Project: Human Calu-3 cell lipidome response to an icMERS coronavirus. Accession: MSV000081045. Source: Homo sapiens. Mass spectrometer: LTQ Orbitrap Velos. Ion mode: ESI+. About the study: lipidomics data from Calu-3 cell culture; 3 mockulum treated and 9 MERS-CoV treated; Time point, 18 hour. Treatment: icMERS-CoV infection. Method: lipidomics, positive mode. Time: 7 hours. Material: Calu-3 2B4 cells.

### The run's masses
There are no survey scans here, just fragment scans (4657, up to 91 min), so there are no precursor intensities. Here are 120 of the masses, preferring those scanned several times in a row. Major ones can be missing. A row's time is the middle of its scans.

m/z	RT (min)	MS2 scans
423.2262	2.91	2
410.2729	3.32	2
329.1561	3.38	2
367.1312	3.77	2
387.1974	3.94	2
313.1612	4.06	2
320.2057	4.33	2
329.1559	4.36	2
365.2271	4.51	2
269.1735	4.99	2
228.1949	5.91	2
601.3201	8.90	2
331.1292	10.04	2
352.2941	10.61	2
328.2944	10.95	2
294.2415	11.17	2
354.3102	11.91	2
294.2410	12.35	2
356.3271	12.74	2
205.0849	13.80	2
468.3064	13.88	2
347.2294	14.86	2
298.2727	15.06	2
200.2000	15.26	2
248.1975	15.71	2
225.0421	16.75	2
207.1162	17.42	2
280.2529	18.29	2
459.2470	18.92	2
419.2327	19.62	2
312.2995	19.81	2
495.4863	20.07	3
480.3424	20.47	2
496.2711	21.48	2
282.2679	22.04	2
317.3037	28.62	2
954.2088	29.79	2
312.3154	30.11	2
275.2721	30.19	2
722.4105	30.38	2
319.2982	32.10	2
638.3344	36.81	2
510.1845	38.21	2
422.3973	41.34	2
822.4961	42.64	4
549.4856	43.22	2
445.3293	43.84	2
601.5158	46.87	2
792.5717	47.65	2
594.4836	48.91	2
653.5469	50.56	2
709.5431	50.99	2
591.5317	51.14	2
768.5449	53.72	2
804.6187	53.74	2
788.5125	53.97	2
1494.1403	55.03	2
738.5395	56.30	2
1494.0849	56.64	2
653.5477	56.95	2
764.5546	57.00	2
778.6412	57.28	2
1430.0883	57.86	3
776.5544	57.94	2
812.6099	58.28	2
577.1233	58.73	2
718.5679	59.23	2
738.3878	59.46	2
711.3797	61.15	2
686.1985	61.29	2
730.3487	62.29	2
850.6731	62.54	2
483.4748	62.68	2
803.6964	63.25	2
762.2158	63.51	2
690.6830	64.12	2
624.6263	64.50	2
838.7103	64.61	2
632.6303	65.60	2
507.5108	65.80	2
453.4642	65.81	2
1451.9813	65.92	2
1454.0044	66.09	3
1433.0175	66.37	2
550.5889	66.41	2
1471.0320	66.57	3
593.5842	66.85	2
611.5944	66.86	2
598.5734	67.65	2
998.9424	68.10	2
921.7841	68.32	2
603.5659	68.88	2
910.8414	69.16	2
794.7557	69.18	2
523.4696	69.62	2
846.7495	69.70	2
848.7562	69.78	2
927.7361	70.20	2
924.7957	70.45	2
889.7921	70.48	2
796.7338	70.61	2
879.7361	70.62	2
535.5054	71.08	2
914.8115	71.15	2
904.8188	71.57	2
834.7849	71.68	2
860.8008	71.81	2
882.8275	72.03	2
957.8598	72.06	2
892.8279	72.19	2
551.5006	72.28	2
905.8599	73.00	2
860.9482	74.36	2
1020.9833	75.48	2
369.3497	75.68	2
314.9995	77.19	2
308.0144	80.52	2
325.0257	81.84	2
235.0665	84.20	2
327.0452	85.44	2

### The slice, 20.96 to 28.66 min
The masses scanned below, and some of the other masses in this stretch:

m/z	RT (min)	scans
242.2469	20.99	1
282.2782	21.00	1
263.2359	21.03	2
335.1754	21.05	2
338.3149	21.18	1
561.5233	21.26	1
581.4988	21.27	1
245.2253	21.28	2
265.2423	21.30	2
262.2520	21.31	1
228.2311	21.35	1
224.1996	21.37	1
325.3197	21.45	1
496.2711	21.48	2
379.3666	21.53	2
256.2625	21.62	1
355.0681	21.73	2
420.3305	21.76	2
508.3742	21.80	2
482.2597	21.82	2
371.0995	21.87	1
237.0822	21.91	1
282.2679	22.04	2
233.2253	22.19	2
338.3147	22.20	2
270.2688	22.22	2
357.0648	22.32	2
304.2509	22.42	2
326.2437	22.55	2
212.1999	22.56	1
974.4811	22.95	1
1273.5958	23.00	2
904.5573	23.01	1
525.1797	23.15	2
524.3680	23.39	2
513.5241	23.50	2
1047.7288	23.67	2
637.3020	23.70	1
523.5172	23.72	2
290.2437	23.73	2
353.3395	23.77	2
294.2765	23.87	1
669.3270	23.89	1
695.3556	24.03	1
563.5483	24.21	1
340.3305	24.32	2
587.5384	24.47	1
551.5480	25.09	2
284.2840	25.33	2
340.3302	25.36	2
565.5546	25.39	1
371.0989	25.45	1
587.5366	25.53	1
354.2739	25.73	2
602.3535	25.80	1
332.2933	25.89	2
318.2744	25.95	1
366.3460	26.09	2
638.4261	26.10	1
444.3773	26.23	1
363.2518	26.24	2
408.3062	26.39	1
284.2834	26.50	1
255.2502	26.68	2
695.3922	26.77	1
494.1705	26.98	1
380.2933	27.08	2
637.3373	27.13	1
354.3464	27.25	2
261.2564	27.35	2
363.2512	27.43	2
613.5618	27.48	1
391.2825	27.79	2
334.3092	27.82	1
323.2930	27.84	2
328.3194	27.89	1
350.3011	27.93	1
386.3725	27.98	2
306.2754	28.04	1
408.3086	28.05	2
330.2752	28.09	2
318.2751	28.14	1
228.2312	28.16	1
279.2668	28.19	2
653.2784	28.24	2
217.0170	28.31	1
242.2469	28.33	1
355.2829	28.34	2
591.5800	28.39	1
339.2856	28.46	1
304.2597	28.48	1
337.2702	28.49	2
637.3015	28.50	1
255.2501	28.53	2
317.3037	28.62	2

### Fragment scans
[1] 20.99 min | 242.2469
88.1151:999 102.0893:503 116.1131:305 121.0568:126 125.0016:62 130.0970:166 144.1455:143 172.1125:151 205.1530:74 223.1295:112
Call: No annotation.

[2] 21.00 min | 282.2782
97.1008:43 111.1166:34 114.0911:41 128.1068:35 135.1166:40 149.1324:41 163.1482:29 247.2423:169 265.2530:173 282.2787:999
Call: Tentatively the lipid FA 18:1 amide (C18H35NO, [M+H]+). Confidence 0.55.
Assigned peaks:
97.1008 = C7H13+
111.1166 = C8H15+
114.0911 = C6H12NO+
128.1068 = C7H14NO+
135.1166 = C10H15+
149.1324 = C11H17+
247.2423 = C18H31+ (loss of H2O + NH3)
265.2530 = C18H33O+ (loss of NH3)
282.2787 = C18H36NO+ precursor

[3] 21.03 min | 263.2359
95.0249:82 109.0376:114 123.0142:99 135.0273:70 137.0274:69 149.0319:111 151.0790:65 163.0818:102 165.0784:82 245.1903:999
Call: Ion formula C18H31O+; adduct and structure open. This scan alone may not settle the call. Some main peaks are unassigned, so the spectrum may be mixed.

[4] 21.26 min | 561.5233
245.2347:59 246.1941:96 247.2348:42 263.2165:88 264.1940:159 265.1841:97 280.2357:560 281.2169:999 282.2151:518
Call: Ion formula probably C36H67N2O2+. What was isolated is the M+2 isotope of that ion.

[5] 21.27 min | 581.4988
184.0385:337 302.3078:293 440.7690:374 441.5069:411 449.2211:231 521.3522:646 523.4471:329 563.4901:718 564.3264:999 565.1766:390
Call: Ion formula probably C36H66N2NaO2+. Another ion of the same compound would help confirm this.

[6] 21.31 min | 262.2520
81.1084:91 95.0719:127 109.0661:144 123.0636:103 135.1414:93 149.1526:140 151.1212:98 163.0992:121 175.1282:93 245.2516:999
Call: Ion formula C18H32N+; adduct and structure open. This scan alone may not settle the call. Some main peaks are unassigned, so the spectrum may be mixed.

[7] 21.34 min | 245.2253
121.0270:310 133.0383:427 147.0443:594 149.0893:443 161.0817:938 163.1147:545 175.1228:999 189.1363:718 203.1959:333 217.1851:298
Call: Ion formula probably C18H29+. Another ion of the same compound would help confirm this. Some main peaks are unassigned, so the spectrum may be mixed.

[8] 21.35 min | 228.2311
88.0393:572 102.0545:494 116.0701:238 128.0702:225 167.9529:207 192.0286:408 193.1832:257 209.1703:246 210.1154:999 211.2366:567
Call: Ion formula probably C14H30NO+. This scan alone may not settle the call. Some main peaks are unassigned, so the spectrum may be mixed.

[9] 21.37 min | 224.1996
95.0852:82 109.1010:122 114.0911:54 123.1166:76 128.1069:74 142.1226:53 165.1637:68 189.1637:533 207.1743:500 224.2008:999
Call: Tentatively the lipid FA 14:2 amide (C14H25NO, [M+H]+). Confidence 0.75.
Assigned peaks:
95.0852 = C7H11+
109.1010 = C8H13+
114.0911 = C6H12NO+
123.1166 = C9H15+
128.1069 = C7H14NO+ (loss of C7H12)
142.1226 = C8H16NO+ (loss of C6H10)
165.1637 = C12H21+ (loss of C2H5NO)
189.1637 = C14H21+ (loss of H2O + NH3)
207.1743 = C14H23O+ (loss of NH3)
224.2008 = C14H26NO+ precursor

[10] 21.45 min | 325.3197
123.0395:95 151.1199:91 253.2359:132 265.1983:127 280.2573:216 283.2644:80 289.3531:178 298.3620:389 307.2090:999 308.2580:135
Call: Ion formula probably C20H41N2O+. This scan alone may not settle the call. Some main peaks are unassigned, so the spectrum may be mixed.

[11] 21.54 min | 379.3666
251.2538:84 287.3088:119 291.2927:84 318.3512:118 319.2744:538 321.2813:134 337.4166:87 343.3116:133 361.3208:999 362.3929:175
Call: Ion formula probably C24H47N2O+. This scan alone may not settle the call. Some main peaks are unassigned, so the spectrum may be mixed.

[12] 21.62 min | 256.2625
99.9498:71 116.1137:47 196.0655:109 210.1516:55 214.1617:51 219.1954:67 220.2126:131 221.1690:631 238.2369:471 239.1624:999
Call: Ion formula probably C16H34NO+. This scan alone may not settle the call. Some main peaks are unassigned, so the spectrum may be mixed.

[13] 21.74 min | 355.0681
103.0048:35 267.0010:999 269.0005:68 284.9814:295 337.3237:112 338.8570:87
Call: Reads as siloxane background ion. This scan alone may not settle the call. Confidence 0.93.

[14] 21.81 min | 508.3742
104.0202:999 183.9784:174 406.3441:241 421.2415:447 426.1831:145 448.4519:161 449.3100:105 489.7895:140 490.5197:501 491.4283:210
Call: Ion formula probably C26H55NO6P+. Some main peaks are unassigned, so the spectrum may be mixed.

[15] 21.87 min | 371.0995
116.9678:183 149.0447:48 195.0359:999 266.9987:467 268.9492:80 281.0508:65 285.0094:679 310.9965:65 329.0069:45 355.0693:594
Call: Reads as siloxane background ion. Confidence 0.95.

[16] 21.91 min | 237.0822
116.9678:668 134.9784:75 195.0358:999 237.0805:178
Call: Reads as inorganic or metal-containing ion. Confidence 0.93.

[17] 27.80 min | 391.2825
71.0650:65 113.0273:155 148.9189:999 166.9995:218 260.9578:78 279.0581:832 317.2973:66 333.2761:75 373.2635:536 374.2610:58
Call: Ion formula probably C24H39O4+. This scan alone may not settle the call. Some main peaks are unassigned, so the spectrum may be mixed.

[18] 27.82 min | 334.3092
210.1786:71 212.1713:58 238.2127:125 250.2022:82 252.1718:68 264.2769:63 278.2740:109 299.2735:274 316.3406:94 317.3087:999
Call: Ion formula probably C22H40NO+. Confidence 0.77.
Assigned peaks:
299.2735 = C22H35+ (loss of H2O + NH3)
317.3087 = C22H39N+•

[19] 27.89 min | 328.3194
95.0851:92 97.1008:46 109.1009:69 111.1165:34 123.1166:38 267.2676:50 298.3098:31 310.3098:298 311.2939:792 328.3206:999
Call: [M+H]+ of C20H41NO2; probably NAE 18:0, CCCCCCCCCCCCCCCCCC(=O)NCCO or a near isomer. Confidence 0.70. Likely class: Organonitrogen compounds.
Assigned peaks:
95.0851 = C7H11+
97.1008 = C7H13+
109.1009 = C8H13+
111.1165 = C8H15+
123.1166 = C9H15+
267.2676 = C18H35O+ (loss of C2H7NO)
310.3098 = C20H40NO+ (loss of H2O)
311.2939 = C20H39O2+ (loss of NH3)
328.3206 = C20H42NO2+ precursor

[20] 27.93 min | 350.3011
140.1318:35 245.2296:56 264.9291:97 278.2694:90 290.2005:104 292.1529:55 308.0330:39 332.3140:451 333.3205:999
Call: Elutes with scan 19, and together they fit one molecule, C20H41NO2, as [M+H]+ there and [M+Na]+ here. That would make the ion C20H41NNaO2+.

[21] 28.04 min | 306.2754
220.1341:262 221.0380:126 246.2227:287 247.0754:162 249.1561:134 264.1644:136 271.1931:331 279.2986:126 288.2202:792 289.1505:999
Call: Ion formula probably C18H37NNaO+. Another ion of the same compound would help confirm this. Some main peaks are unassigned, so the spectrum may be mixed.

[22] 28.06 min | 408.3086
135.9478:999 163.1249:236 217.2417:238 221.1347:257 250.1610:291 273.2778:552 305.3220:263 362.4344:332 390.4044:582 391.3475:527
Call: Ion formula probably C24H42NO4+. Some main peaks are unassigned, so the spectrum may be mixed.

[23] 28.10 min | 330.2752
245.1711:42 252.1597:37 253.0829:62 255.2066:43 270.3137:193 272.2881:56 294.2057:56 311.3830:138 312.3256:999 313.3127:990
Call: Ion formula C20H37NNaO+; adduct and structure open. Another ion of the same compound would help confirm this. Some main peaks are unassigned, so the spectrum may be mixed.

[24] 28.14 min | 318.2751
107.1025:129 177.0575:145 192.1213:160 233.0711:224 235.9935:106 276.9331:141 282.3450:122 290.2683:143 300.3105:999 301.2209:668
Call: Ion formula probably C19H37NNaO+. Another ion of the same compound would help confirm this. Some main peaks are unassigned, so the spectrum may be mixed.

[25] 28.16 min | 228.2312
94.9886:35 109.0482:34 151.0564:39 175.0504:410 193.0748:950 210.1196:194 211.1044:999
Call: Ion formula C14H30NO+; adduct and structure open. This scan alone may not settle the call. Some main peaks are unassigned, so the spectrum may be mixed.

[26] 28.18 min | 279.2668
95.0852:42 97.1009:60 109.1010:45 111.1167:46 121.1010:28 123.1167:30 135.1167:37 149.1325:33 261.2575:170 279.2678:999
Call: Tentatively the lipid FA 19:1 (C19H36O2, [M+H-H2O]+). Confidence 0.52.
Assigned peaks:
95.0852 = C7H11+
97.1009 = C7H13+
109.1010 = C8H13+
111.1167 = C8H15+
121.1010 = C9H13+
123.1167 = C9H15+
135.1167 = C10H15+
149.1325 = C11H17+
261.2575 = C19H33+ (loss of H2O)
279.2678 = C19H35O+ precursor

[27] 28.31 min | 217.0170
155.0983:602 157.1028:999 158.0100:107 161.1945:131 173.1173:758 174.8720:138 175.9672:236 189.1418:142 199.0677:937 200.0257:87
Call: Unassigned.

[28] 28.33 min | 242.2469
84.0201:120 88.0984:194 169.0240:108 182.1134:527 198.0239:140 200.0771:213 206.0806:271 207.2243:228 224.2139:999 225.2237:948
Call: Ion formula probably C15H32NO+.

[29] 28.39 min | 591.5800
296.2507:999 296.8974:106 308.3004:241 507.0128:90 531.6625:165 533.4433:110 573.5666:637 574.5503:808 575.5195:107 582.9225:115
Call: Ion formula probably C38H75N2O2+.

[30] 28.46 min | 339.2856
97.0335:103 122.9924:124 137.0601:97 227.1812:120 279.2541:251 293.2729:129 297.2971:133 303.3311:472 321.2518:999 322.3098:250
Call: Ion formula probably C19H40NaO3+. Another ion of the same compound would help confirm this.

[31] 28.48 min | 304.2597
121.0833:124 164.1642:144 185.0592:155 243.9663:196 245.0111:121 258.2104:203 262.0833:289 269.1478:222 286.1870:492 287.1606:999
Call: Ion formula C18H35NNaO+; adduct and structure open. Another ion of the same compound would help confirm this. Some main peaks are unassigned, so the spectrum may be mixed.

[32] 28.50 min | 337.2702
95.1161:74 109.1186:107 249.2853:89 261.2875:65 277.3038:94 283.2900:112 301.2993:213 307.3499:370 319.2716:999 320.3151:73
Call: Ion formula probably C19H38NaO3+. Another ion of the same compound would help confirm this. Some main peaks are unassigned, so the spectrum may be mixed.

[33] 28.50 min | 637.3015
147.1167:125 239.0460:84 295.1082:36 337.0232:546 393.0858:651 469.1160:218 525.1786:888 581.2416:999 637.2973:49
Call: Ion formula probably C33H51O8P2+. Confidence 0.58.
Chance of each structure for C33H50O8P2 [M+H]+:
0.28 CC(C)(C)c1ccc(OP2(=O)OCC3(CO2)COP(=O)(Oc2ccc(C(C)(C)C)cc2C(C)(C)C)OC3)c(C(C)(C)C)c1
0.72 not listed
Assigned peaks:
147.1167 = C11H15+
239.0460 = C11H12O4P+
337.0232 = C11H15O8P2+
393.0858 = C15H23O8P2+
469.1160 = C21H27O8P2+
525.1786 = C25H35O8P2+
581.2416 = C29H43O8P2+ (loss of C4H8)
637.2973 = C33H51O8P2+ precursor

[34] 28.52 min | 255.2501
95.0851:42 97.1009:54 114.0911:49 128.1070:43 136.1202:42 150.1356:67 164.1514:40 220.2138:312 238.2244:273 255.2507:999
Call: Ion formula C16H32NO+; adduct and structure open. What was isolated is the M+1 isotope of that ion.

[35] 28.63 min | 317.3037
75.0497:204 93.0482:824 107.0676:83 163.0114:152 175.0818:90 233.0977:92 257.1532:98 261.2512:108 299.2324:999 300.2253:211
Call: Ion formula probably C19H41O3+. Some main peaks are unassigned, so the spectrum may be mixed.

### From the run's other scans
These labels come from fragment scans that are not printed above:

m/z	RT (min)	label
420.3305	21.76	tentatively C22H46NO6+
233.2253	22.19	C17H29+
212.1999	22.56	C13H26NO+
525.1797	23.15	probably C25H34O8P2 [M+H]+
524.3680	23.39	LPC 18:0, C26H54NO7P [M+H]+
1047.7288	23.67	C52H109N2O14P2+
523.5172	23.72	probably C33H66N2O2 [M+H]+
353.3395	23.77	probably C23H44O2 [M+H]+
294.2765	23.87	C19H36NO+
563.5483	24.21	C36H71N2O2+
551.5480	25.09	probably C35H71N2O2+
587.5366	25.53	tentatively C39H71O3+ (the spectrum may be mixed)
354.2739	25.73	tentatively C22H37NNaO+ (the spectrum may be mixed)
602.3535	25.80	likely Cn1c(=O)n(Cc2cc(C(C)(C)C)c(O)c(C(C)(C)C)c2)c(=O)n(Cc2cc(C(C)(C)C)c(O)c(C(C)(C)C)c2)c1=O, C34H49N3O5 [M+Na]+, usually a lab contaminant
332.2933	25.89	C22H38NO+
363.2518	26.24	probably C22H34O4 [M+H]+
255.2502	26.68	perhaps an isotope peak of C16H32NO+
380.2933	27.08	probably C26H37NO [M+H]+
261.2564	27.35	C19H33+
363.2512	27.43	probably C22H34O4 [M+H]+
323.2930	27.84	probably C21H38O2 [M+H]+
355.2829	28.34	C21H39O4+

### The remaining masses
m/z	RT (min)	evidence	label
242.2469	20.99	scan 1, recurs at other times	unlabelled (perhaps background, or a peak's tail)
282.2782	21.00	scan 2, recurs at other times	tentatively FA 18:1 amide, C18H35NO [M+H]+, usually a lab contaminant (perhaps background, or a peak's tail)
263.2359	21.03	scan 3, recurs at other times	probably C18H31O+ (the spectrum may be mixed) (perhaps background, or a peak's tail)
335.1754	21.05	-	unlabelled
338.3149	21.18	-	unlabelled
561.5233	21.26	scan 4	perhaps an isotope peak of C36H67N2O2+
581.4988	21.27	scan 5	tentatively C36H66N2NaO2+
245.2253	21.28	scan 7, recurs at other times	tentatively C18H29+ (the spectrum may be mixed) (perhaps background, or a peak's tail)
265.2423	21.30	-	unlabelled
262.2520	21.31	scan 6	probably C18H32N+ (the spectrum may be mixed)
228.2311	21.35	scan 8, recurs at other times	tentatively C14H30NO+ (the spectrum may be mixed) (perhaps background, or a peak's tail)
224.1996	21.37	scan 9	tentatively FA 14:2 amide, C14H25NO [M+H]+
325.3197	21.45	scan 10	tentatively C20H41N2O+ (the spectrum may be mixed)
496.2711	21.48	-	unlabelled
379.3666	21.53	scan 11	tentatively C24H47N2O+ (the spectrum may be mixed)
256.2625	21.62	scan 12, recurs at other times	tentatively C16H34NO+ (the spectrum may be mixed) (perhaps background, or a peak's tail)
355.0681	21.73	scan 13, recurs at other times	probably a siloxane background ion (perhaps background, or a peak's tail)
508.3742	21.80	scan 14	tentatively C26H55NO6P+ (the spectrum may be mixed)
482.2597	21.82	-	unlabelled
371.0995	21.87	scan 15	probably a siloxane background ion
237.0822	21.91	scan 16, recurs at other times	probably an inorganic or metal-containing ion (perhaps background, or a peak's tail)
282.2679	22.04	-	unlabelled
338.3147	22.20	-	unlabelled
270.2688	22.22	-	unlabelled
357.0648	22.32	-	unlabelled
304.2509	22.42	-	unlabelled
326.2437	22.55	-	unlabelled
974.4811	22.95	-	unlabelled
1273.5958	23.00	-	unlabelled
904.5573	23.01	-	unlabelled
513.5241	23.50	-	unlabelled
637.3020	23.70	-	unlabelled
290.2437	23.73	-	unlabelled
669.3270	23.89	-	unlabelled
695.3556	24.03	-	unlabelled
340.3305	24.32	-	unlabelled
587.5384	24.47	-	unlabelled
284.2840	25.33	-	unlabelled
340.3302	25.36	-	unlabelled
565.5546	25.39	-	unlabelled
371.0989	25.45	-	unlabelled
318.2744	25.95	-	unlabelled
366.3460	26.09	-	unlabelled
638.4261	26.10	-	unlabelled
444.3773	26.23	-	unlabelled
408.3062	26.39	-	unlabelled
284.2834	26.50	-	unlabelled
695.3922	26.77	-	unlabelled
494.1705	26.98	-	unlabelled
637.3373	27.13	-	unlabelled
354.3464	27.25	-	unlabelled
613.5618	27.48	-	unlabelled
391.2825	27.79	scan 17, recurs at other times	tentatively C24H39O4+ (the spectrum may be mixed) (perhaps background, or a peak's tail)
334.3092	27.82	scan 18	tentatively C22H40NO+
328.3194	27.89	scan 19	likely NAE 18:0 or an isomer, C20H41NO2 [M+H]+
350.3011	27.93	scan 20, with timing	probably [M+Na]+ of the molecule that gives 328.3194 (likely NAE 18:0 or an isomer)
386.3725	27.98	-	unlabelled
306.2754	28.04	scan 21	tentatively C18H37NNaO+ (the spectrum may be mixed)
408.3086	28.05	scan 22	tentatively C24H42NO4+ (the spectrum may be mixed)
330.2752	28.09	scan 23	probably C20H37NNaO+ (the spectrum may be mixed)
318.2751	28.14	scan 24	tentatively C19H37NNaO+ (the spectrum may be mixed)
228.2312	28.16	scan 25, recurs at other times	probably C14H30NO+ (the spectrum may be mixed) (perhaps background, or a peak's tail)
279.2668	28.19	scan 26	tentatively FA 19:1, C19H36O2 [M+H-H2O]+
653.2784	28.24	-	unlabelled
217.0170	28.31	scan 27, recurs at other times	unlabelled (perhaps background, or a peak's tail)
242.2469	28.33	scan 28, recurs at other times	tentatively C15H32NO+ (perhaps background, or a peak's tail)
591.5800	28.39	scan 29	tentatively C38H75N2O2+
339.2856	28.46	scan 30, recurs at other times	tentatively C19H40NaO3+ (perhaps background, or a peak's tail)
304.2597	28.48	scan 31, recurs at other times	probably C18H35NNaO+ (the spectrum may be mixed) (perhaps background, or a peak's tail)
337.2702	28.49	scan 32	tentatively C19H38NaO3+ (the spectrum may be mixed)
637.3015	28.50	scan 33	tentatively C33H51O8P2+
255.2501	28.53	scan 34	perhaps an isotope peak of C16H32NO+
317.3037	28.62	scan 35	tentatively C19H41O3+ (the spectrum may be mixed)

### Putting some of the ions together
- At 27.89 min, 2 masses probably come from one molecule, likely NAE 18:0 or an isomer (C20H41NO2): 328.3194 [M+H]+ and 350.3011 [M+Na]+.